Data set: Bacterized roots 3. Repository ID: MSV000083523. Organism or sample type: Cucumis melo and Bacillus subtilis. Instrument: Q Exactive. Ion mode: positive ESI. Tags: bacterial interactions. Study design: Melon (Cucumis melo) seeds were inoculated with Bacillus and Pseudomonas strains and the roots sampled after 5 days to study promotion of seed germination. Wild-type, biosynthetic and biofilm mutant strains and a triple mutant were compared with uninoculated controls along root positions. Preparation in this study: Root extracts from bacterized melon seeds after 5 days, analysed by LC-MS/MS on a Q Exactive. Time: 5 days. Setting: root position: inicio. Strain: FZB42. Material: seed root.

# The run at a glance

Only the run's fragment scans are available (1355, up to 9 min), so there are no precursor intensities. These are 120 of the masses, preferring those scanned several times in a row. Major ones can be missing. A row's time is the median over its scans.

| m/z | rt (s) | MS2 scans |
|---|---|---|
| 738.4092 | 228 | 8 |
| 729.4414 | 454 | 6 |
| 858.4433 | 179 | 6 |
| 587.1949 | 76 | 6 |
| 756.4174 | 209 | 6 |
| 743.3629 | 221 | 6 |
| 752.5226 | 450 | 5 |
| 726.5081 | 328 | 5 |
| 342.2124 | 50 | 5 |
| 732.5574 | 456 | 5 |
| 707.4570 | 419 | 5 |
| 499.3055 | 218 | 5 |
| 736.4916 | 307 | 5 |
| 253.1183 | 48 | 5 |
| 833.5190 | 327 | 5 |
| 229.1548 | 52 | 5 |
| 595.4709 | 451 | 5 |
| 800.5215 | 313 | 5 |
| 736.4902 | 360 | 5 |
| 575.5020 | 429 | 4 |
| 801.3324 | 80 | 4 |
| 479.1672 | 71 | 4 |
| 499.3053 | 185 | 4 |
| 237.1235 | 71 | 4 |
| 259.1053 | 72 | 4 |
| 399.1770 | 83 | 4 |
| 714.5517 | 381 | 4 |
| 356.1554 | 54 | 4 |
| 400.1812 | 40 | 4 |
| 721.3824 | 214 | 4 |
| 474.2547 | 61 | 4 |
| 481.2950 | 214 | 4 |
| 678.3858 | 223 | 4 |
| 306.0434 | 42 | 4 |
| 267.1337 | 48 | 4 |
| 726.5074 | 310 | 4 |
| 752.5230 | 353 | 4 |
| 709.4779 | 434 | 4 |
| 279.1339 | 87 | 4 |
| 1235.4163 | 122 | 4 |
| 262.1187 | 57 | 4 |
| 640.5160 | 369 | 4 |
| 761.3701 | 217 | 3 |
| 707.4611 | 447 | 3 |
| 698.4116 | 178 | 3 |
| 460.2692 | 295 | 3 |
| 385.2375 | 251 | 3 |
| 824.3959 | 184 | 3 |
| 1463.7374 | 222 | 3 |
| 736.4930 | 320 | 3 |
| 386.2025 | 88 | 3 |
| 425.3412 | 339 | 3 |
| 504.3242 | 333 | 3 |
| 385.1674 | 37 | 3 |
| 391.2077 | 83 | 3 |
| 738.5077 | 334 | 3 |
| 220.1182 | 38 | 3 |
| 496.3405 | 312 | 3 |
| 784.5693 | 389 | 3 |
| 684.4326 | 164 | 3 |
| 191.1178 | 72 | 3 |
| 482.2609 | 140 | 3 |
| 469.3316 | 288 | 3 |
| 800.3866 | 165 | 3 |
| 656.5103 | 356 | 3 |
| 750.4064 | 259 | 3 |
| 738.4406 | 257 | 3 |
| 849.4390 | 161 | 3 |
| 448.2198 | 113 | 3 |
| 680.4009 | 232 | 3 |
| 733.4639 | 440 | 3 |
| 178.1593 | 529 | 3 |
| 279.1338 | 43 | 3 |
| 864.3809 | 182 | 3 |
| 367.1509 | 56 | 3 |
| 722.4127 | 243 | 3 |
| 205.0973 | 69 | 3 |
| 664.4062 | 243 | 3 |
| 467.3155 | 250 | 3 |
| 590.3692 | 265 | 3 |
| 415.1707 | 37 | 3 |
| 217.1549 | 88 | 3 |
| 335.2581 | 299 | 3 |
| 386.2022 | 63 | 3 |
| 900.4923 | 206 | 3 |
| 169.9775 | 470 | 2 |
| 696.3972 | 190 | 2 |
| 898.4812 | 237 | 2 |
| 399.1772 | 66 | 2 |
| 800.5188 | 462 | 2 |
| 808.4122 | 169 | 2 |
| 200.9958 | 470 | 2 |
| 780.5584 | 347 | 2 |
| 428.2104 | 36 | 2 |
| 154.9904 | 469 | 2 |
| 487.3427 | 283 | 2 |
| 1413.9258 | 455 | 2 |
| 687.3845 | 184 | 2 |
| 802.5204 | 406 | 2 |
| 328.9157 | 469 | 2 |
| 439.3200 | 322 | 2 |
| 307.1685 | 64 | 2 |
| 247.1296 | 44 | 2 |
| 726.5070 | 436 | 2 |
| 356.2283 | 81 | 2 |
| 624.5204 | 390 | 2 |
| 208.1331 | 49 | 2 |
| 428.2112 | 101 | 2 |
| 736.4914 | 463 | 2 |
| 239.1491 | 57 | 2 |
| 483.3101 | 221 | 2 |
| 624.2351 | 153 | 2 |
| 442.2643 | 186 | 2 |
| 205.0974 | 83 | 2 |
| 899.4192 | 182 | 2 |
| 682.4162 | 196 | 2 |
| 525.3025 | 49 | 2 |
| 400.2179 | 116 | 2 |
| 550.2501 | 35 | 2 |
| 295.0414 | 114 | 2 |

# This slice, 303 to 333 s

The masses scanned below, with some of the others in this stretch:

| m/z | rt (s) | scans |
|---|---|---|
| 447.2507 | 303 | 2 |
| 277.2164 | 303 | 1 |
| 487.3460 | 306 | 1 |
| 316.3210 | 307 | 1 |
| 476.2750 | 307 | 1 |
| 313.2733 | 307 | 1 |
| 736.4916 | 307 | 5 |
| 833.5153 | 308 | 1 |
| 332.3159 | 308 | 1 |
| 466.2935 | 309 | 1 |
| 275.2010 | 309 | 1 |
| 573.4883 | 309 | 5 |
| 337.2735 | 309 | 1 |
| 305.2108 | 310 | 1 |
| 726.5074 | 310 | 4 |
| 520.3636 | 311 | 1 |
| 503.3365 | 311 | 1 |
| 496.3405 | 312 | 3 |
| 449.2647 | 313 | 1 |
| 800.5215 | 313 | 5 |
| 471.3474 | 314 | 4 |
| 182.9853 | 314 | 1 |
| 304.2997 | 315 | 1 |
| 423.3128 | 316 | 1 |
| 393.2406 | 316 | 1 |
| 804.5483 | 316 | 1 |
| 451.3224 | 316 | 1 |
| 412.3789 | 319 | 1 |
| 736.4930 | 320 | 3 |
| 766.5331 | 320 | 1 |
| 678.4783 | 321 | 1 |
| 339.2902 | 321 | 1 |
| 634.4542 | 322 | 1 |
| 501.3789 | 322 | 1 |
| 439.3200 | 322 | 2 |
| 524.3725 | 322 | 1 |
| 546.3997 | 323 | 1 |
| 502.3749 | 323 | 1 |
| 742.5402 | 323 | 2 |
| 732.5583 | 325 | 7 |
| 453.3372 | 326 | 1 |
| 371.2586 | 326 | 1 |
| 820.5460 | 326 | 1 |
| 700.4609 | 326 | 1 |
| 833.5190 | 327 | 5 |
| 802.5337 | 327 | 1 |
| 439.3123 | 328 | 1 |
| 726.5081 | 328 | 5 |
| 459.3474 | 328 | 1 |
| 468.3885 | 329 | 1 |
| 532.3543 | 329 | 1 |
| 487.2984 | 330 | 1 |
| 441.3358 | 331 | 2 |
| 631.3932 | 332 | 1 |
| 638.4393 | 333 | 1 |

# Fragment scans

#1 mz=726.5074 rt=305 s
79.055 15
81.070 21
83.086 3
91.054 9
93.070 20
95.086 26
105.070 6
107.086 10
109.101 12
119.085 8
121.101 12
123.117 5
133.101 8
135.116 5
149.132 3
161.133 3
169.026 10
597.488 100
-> [M+NH4]+ of C40H69O8P; a weak lead is CCC=CCC=CCC=CCCCCCCCC(=O)OC(COC(=O)CCCCCCCC=CCC=CCCCCC)COP(=O)(O)OC or something close to it. Estimated probability 0.66. Class: Glycerophospholipids.
Fragment ions: 169.026 = C4H10O5P+; 135.116 = C10H15+; 133.101 = C10H13+; 123.117 = C9H15+; 121.101 = C9H13+; 119.085 = C9H11+; 109.101 = C8H13+; 107.086 = C8H11+; 105.070 = C8H9+; 95.086 = C7H11+; 93.070 = C7H9+; 91.054 = C7H7+; 81.070 = C6H9+; 79.055 = C6H7+

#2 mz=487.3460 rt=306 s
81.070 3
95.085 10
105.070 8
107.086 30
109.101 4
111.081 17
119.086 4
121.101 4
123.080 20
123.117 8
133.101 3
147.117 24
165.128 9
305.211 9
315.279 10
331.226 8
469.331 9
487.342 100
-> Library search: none. No formula scored well. Fragments with one fitting formula: 165.128 C11H17O+, 147.117 C11H15+, 133.101 C10H13+, 123.117 C9H15+, 123.080 C8H11O+, 121.101 C9H13+, 119.086 C9H11+, 111.081 C7H11O+, 109.101 C8H13+, 107.086 C8H11+, 105.070 C8H9+, 95.085 C7H11+, 81.070 C6H9+.

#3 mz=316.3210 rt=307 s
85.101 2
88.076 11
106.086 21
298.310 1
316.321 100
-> The ion is C19H42NO2+. Estimated probability 1.00.
Fragment ions: 316.321 = precursor; 298.310 = C19H40NO+; 85.101 = C6H13+

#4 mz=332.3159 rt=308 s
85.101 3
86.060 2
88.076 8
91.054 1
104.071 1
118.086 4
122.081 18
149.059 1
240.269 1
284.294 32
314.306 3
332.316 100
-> Tentative composition C19H42NO3+. Estimated probability 0.71.
Fragment ions: 332.316 = precursor; 314.306 = C19H40NO2+; 284.294 = C18H38NO+; 122.081 = C4H12NO3+; 118.086 = C5H12NO2+; 91.054 = C7H7+; 88.076 = C4H10NO+; 86.060 = C4H8NO+; 85.101 = C6H13+

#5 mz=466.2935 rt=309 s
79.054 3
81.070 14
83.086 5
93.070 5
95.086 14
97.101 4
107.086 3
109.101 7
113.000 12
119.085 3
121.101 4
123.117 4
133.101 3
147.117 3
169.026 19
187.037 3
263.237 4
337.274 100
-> The ion is C22H45NO7P+. Estimated probability 1.00. Class: Glycerophospholipids.
Fragment ions: 337.274 = C21H37O3+; 263.237 = C18H31O+; 169.026 = C4H10O5P+; 113.000 = CH6O4P+; 109.101 = C8H13+; 95.086 = C7H11+; 93.070 = C7H9+; 83.086 = C6H11+; 81.070 = C6H9+

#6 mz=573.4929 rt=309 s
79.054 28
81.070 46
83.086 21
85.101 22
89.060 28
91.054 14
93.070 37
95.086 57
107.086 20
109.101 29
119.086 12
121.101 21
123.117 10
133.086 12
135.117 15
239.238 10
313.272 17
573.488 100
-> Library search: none. No formula scored well. Fragments with one fitting formula: 135.117 C10H15+, 133.086 C6H13O3+, 123.117 C9H15+, 121.101 C9H13+, 119.086 C9H11+, 109.101 C8H13+, 107.086 C8H11+, 95.086 C7H11+, 93.070 C7H9+, 91.054 C7H7+, 89.060 C4H9O2+, 85.101 C6H13+, 83.086 C6H11+, 81.070 C6H9+, 79.054 C6H7+. Possible markers: 133.086 (polyethylene glycol unit), 91.054 (benzyl or tropylium), 89.060 (polyethylene glycol unit).

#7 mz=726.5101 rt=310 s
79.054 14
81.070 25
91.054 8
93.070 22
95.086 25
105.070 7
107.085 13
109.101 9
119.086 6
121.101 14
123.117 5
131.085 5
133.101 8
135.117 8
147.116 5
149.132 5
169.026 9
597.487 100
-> [M+NH4]+ of C40H69O8P; a weak lead is CCC=CCC=CCC=CCCCCCCCC(=O)OC(COC(=O)CCCCCCCC=CCC=CCCCCC)COP(=O)(O)OC or something close to it. Estimated probability 0.66. Class: Glycerophospholipids.
Fragment ions: 169.026 = C4H10O5P+; 149.132 = C11H17+; 147.116 = C11H15+; 135.117 = C10H15+; 133.101 = C10H13+; 131.085 = C10H11+; 123.117 = C9H15+; 121.101 = C9H13+; 119.086 = C9H11+; 109.101 = C8H13+; 107.085 = C8H11+; 105.070 = C8H9+; 95.086 = C7H11+; 93.070 = C7H9+; 91.054 = C7H7+; 81.070 = C6H9+; 79.054 = C6H7+

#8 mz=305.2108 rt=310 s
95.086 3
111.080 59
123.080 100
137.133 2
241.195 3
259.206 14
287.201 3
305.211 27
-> The ion is C19H29O3+. Estimated probability 0.99. Class: Prenol lipids.
Fragment ions: 305.211 = precursor; 259.206 = C18H27O+; 123.080 = C8H11O+; 111.080 = C7H11O+

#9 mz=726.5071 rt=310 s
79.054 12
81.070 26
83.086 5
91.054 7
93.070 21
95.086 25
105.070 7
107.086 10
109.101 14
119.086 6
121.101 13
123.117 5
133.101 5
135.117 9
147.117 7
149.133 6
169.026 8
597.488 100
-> [M+NH4]+ of C40H69O8P; a weak lead is CCC=CCC=CCC=CCCCCCCCC(=O)OC(COC(=O)CCCCCCCC=CCC=CCCCCC)COP(=O)(O)OC or something close to it. Estimated probability 0.66. Class: Glycerophospholipids.
Fragment ions: 169.026 = C4H10O5P+; 149.133 = C11H17+; 147.117 = C11H15+; 135.117 = C10H15+; 133.101 = C10H13+; 123.117 = C9H15+; 121.101 = C9H13+; 119.086 = C9H11+; 109.101 = C8H13+; 107.086 = C8H11+; 105.070 = C8H9+; 95.086 = C7H11+; 93.070 = C7H9+; 91.054 = C7H7+; 83.086 = C6H11+; 81.070 = C6H9+; 79.054 = C6H7+

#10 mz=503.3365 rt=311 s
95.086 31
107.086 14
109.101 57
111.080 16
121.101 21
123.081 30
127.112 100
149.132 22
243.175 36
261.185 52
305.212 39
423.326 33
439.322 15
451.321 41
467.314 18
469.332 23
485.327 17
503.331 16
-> The ion is C30H47O6+. Estimated probability 0.97.
Fragment ions: 503.331 = precursor; 485.327 = C30H45O5+; 467.314 = C30H43O4+; 439.322 = C29H43O3+; 423.326 = C29H43O2+; 305.212 = C19H29O3+; 261.185 = C17H25O2+; 243.175 = C17H23O+; 149.132 = C11H17+; 127.112 = C8H15O+; 123.081 = C8H11O+; 121.101 = C9H13+; 111.080 = C7H11O+; 109.101 = C8H13+; 107.086 = C8H11+; 95.086 = C7H11+

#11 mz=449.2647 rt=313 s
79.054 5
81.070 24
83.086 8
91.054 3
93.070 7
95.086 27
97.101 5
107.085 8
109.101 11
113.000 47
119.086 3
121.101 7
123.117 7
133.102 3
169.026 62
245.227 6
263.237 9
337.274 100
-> Ion C22H42O7P+, likely [M+H]+ of C22H41O7P; structure open. Estimated probability 0.97. Class: Glycerophospholipids.
Fragment ions: 337.274 = C21H37O3+; 263.237 = C18H31O+; 245.227 = C18H29+; 169.026 = C4H10O5P+; 123.117 = C9H15+; 121.101 = C9H13+; 113.000 = CH6O4P+; 109.101 = C8H13+; 107.085 = C8H11+; 97.101 = C7H13+; 95.086 = C7H11+; 93.070 = C7H9+; 83.086 = C6H11+; 81.070 = C6H9+; 79.054 = C6H7+
Possible structures for C22H41O7P [M+H]+ (probability): CCCCCC=CCC=CCCCCCCCC(=O)OCC(O)COP(=O)(O)OC (44%); CCCCCC=CCC=CCCCCCCCC(=O)OC(CO)COP(=O)(O)OC (in silico) (5%); none of these (51%)

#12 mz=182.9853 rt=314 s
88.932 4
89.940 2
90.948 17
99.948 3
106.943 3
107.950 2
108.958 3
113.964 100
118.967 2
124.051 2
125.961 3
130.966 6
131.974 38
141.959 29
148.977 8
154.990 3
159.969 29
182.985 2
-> Likely inorganic or metal-containing ion. Estimated probability 0.80.

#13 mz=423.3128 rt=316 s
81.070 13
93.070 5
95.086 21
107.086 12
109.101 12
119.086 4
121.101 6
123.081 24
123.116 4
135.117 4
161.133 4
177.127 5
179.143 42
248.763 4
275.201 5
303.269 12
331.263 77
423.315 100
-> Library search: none. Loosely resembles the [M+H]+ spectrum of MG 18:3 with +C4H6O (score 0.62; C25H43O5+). Ranked ion formulas (unconfirmed): C25H43O5+, score 0.48. Fragments with one fitting formula: 161.133 C12H17+, 123.081 C8H11O+, 121.101 C9H13+, 119.086 C9H11+, 109.101 C8H13+, 107.086 C8H11+, 95.086 C7H11+, 93.070 C7H9+, 81.070 C6H9+.

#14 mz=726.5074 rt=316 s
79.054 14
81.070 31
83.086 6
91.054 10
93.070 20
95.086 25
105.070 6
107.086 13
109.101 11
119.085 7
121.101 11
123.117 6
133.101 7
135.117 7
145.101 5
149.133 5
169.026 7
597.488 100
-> [M+NH4]+ of C40H69O8P; a weak lead is CCC=CCC=CCC=CCCCCCCCC(=O)OC(COC(=O)CCCCCCCC=CCC=CCCCCC)COP(=O)(O)OC or something close to it. Estimated probability 0.66.
Fragment ions: 169.026 = C4H10O5P+; 149.133 = C11H17+; 145.101 = C11H13+; 135.117 = C10H15+; 133.101 = C10H13+; 123.117 = C9H15+; 121.101 = C9H13+; 119.085 = C9H11+; 109.101 = C8H13+; 107.086 = C8H11+; 105.070 = C8H9+; 95.086 = C7H11+; 93.070 = C7H9+; 91.054 = C7H7+; 83.086 = C6H11+; 81.070 = C6H9+; 79.054 = C6H7+

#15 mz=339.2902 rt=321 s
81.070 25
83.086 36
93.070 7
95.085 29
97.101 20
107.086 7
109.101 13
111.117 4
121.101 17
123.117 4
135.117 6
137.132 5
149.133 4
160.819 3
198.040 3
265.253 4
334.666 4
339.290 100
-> The ion is C21H39O3+. Estimated probability 1.00. Class: Glycerolipids. May be an in-source fragment.
Fragment ions: 339.290 = precursor; 265.253 = C18H33O+; 149.133 = C11H17+; 137.132 = C10H17+; 135.117 = C10H15+; 123.117 = C9H15+; 121.101 = C9H13+; 111.117 = C8H15+; 109.101 = C8H13+; 107.086 = C8H11+; 97.101 = C7H13+; 95.085 = C7H11+; 93.070 = C7H9+; 83.086 = C6H11+; 81.070 = C6H9+

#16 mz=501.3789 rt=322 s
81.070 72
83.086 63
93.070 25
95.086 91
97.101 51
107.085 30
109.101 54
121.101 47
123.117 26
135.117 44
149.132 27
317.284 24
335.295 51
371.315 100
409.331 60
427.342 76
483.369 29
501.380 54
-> Best formula C28H52O7 as [M+H]+; not identified further.
Fragment ions: 501.380 = precursor; 483.369 = C28H51O6+; 427.342 = C25H47O5+; 409.331 = C25H45O4+; 371.315 = C22H43O4+; 335.295 = C22H39O2+; 149.132 = C11H17+; 135.117 = C10H15+; 123.117 = C9H15+; 121.101 = C9H13+; 109.101 = C8H13+; 107.085 = C8H11+; 97.101 = C7H13+; 95.086 = C7H11+; 93.070 = C7H9+; 83.086 = C6H11+; 81.070 = C6H9+

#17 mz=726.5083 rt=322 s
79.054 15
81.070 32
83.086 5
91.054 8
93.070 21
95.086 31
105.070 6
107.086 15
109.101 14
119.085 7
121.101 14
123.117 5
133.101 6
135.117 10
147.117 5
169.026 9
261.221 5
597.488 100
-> [M+NH4]+ of C40H69O8P; a weak lead is CCC=CCC=CCC=CCCCCCCCC(=O)OC(COC(=O)CCCCCCCC=CCC=CCCCCC)COP(=O)(O)OC or something close to it. Estimated probability 0.66. Class: Glycerophospholipids.
Fragment ions: 261.221 = C18H29O+; 169.026 = C4H10O5P+; 147.117 = C11H15+; 135.117 = C10H15+; 133.101 = C10H13+; 123.117 = C9H15+; 121.101 = C9H13+; 119.085 = C9H11+; 109.101 = C8H13+; 107.086 = C8H11+; 105.070 = C8H9+; 95.086 = C7H11+; 93.070 = C7H9+; 91.054 = C7H7+; 83.086 = C6H11+; 81.070 = C6H9+; 79.054 = C6H7+

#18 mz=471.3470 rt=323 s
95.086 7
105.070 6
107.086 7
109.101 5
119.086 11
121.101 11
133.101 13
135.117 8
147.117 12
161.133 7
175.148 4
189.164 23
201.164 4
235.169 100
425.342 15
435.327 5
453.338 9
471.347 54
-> [M+H]+ of C30H46O4. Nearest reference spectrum enoxolone, C1=C2C3CC(C)(C(=O)O)CCC3(C)CCC2(C)C2(C)CCC3C(C)(C)C(O)CCC3(C)C2C1=O; the fit is partial, so an isomer is as likely. Ambiguous: CC1(C(=O)O)CCC2(C)CCC3(C)C(=C2C1)CC(=O)C1C2(C)CCC(O)C(C)(C)C2CCC13C fits too.
Fragment ions: 471.347 = precursor; 453.338 = C30H45O3+; 425.342 = C29H45O2+; 235.169 = C15H23O2+; 189.164 = C14H21+; 175.148 = C13H19+; 161.133 = C12H17+; 147.117 = C11H15+; 135.117 = C10H15+; 133.101 = C10H13+; 121.101 = C9H13+; 119.086 = C9H11+; 109.101 = C8H13+; 107.086 = C8H11+; 95.086 = C7H11+

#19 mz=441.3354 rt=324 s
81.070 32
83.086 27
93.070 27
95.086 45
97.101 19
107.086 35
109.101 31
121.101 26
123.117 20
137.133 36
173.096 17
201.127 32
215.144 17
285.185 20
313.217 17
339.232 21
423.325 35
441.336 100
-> The ion is C29H45O3+. Estimated probability 1.00.
Fragment ions: 441.336 = precursor; 423.325 = C29H43O2+; 339.232 = C23H31O2+; 313.217 = C21H29O2+; 285.185 = C19H25O2+; 215.144 = C15H19O+; 201.127 = C14H17O+; 173.096 = C12H13O+; 137.133 = C10H17+; 123.117 = C9H15+; 121.101 = C9H13+; 109.101 = C8H13+; 107.086 = C8H11+; 97.101 = C7H13+; 95.086 = C7H11+; 93.070 = C7H9+; 83.086 = C6H11+; 81.070 = C6H9+

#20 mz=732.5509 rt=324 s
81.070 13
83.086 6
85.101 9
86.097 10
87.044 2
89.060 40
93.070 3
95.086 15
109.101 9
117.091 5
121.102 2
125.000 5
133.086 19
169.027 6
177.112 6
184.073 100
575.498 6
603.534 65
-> Level 4: C40H79NO8P+.
Fragment ions: 603.534 = C39H71O4+; 184.073 = C5H15NO4P+; 169.027 = C4H10O5P+; 125.000 = C2H6O4P+; 117.091 = C6H13O2+; 109.101 = C8H13+; 95.086 = C7H11+; 86.097 = C5H12N+; 85.101 = C6H13+; 83.086 = C6H11+; 81.070 = C6H9+

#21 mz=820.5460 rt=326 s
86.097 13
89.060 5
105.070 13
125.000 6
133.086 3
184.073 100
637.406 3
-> Likely the lipid PC 38:7;O (C46H78NO9P, [M+H]+). Estimated probability 0.87.
Fragment ions: 184.073 = C5H15NO4P+; 125.000 = C2H6O4P+; 105.070 = C8H9+; 86.097 = C5H12N+

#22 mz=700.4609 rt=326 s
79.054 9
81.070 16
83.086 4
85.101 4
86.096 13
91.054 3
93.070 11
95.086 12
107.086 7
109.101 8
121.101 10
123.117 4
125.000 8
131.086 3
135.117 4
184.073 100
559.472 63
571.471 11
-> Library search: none. No formula scored well. Fragments with one fitting formula: 121.101 C9H13+, 109.101 C8H13+, 107.086 C8H11+, 95.086 C7H11+, 93.070 C7H9+, 86.096 C5H12N+, 81.070 C6H9+, 79.054 C6H7+.

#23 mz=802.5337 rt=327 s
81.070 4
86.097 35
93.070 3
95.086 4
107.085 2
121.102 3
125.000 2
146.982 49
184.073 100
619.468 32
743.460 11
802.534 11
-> The ion is C44H78NNaO8P+. Estimated probability 0.97. Class: Glycerophospholipids.
Fragment ions: 802.534 = precursor; 743.460 = C41H69NaO8P+; 146.982 = C2H5NaO4P+; 95.086 = C7H11+; 86.097 = C5H12N+; 81.070 = C6H9+

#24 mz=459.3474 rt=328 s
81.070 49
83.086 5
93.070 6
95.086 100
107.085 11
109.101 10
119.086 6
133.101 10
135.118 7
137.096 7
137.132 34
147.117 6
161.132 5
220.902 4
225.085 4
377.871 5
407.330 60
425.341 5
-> The ion is C29H47O4+. Estimated probability 0.99. Class: Steroids and steroid derivatives.
Fragment ions: 161.132 = C12H17+; 147.117 = C11H15+; 137.132 = C10H17+; 137.096 = C9H13O+; 135.118 = C10H15+; 133.101 = C10H13+; 119.086 = C9H11+; 109.101 = C8H13+; 107.085 = C8H11+; 95.086 = C7H11+; 93.070 = C7H9+; 83.086 = C6H11+; 81.070 = C6H9+

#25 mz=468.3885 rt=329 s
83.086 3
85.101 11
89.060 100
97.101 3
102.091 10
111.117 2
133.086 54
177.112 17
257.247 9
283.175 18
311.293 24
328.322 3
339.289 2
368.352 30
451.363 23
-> The ion is C24H54NO7+. Estimated probability 0.98.
Fragment ions: 451.363 = C24H51O7+; 368.352 = C23H46NO2+; 283.175 = C12H27O7+; 257.247 = C16H33O2+; 85.101 = C6H13+

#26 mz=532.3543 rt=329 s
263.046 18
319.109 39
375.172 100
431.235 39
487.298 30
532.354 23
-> Tentative composition C31H48NO6+. The selected precursor is its M+2 isotope peak.

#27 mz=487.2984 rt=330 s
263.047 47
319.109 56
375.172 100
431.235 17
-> Tentatively CC(C)(C)c1cc2c(c(C(C)(C)C)c1)OP(=O)(O)Oc1c(cc(C(C)(C)C)cc1C(C)(C)C)C2 (C29H43O4P, [M+H]+). Estimated probability 0.54. Class: Organic phosphoric acids and derivatives.
Fragment ions: 431.235 = C25H36O4P+; 375.172 = C21H28O4P+; 319.109 = C17H20O4P+; 263.047 = C13H12O4P+
Possible structures for C29H43O4P [M+H]+ (probability): CC(C)(C)c1cc2c(c(C(C)(C)C)c1)OP(=O)(O)Oc1c(cc(C(C)(C)C)cc1C(C)(C)C)C2 (54%); CC(C)(C)c1ccc2c(C(C)(C)C)c1Cc1c(C(C)(C)C)ccc(c1C(C)(C)C)OP(=O)(O)O2 (4%); COP1(=O)Oc2c(cc(C(C)(C)C)cc2C(C)(C)C)-c2cc(C(C)(C)C)cc(C(C)(C)C)c2O1 (4%); CC(C)(C)c1cc2c(c(C(C)(C)C)c1)Cc1c(cc(C(C)(C)C)cc1C(C)(C)C)OP(=O)(O)O2 (4%); none of these (34%)

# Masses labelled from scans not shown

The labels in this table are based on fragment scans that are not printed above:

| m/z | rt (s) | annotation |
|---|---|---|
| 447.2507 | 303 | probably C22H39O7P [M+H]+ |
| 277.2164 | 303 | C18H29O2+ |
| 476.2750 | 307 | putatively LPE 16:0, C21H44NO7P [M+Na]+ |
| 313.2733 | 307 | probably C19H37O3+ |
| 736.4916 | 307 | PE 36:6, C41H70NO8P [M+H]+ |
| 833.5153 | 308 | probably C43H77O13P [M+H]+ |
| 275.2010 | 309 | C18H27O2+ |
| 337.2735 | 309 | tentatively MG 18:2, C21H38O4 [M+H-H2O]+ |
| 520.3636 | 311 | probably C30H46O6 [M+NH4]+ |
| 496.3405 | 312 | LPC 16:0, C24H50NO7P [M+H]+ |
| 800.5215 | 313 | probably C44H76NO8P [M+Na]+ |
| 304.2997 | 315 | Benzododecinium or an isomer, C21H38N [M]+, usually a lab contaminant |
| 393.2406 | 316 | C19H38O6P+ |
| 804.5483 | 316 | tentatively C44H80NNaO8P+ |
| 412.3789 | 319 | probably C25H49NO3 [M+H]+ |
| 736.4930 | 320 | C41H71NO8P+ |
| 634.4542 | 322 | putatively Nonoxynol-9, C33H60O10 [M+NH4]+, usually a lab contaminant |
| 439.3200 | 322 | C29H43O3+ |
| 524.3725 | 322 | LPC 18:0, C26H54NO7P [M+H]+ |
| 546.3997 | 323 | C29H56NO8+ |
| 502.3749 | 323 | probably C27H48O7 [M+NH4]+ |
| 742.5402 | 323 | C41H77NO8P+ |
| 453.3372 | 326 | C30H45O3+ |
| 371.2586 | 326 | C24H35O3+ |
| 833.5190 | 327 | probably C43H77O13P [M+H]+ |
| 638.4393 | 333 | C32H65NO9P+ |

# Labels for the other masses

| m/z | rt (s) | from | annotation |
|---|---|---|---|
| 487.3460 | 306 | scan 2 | unknown |
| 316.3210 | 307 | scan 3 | C19H42NO2+ |
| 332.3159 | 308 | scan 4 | tentatively C19H42NO3+ |
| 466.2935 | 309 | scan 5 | C22H45NO7P+ |
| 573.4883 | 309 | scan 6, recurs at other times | unknown (perhaps background, or a peak's tail) |
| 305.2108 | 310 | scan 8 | C19H29O3+ |
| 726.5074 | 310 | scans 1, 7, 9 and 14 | tentatively CCC=CCC=CCC=CCCCCCCCC(=O)OC(COC(=O)CCCCCCCC=CCC=CCCCCC)COP(=O)(O)OC or an isomer, C40H69O8P [M+NH4]+ |
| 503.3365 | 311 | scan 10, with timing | probably [M+H]+ of the molecule that gives 520.3636 (C30H46O6) |
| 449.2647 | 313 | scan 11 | probably C22H41O7P [M+H]+ |
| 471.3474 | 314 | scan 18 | tentatively enoxolone or an isomer, C30H46O4 [M+H]+ |
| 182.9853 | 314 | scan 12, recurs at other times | probably an inorganic or metal-containing ion (perhaps background, or a peak's tail) |
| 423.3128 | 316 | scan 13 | unknown |
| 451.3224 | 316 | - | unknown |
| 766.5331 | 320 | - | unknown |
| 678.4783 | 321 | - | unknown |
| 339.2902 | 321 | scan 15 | C21H39O3+ |
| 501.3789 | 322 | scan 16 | probably C28H52O7 [M+H]+ |
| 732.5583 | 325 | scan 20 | C40H79NO8P+ |
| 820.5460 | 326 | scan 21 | likely PC 38:7;O, C46H78NO9P [M+H]+ |
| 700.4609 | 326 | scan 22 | unknown |
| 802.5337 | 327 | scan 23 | C44H78NNaO8P+ |
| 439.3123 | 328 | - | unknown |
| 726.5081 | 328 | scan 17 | tentatively CCC=CCC=CCC=CCCCCCCCC(=O)OC(COC(=O)CCCCCCCC=CCC=CCCCCC)COP(=O)(O)OC or an isomer, C40H69O8P [M+NH4]+ |
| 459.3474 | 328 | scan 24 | C29H47O4+ |
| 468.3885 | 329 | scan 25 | C24H54NO7+ |
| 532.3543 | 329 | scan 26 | perhaps an isotope peak of C31H48NO6+ |
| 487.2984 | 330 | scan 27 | tentatively CC(C)(C)c1cc2c(c(C(C)(C)C)c1)OP(=O)(O)Oc1c(cc(C(C)(C)C)cc1C(C)(C)C)C2, C29H43O4P [M+H]+, usually a lab contaminant |
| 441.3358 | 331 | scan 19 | C29H45O3+ |
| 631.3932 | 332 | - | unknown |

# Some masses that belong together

- At 311 s, 2 masses probably come from one molecule, C30H46O6: 520.3636 [M+NH4]+ and 503.3365 [M+H]+.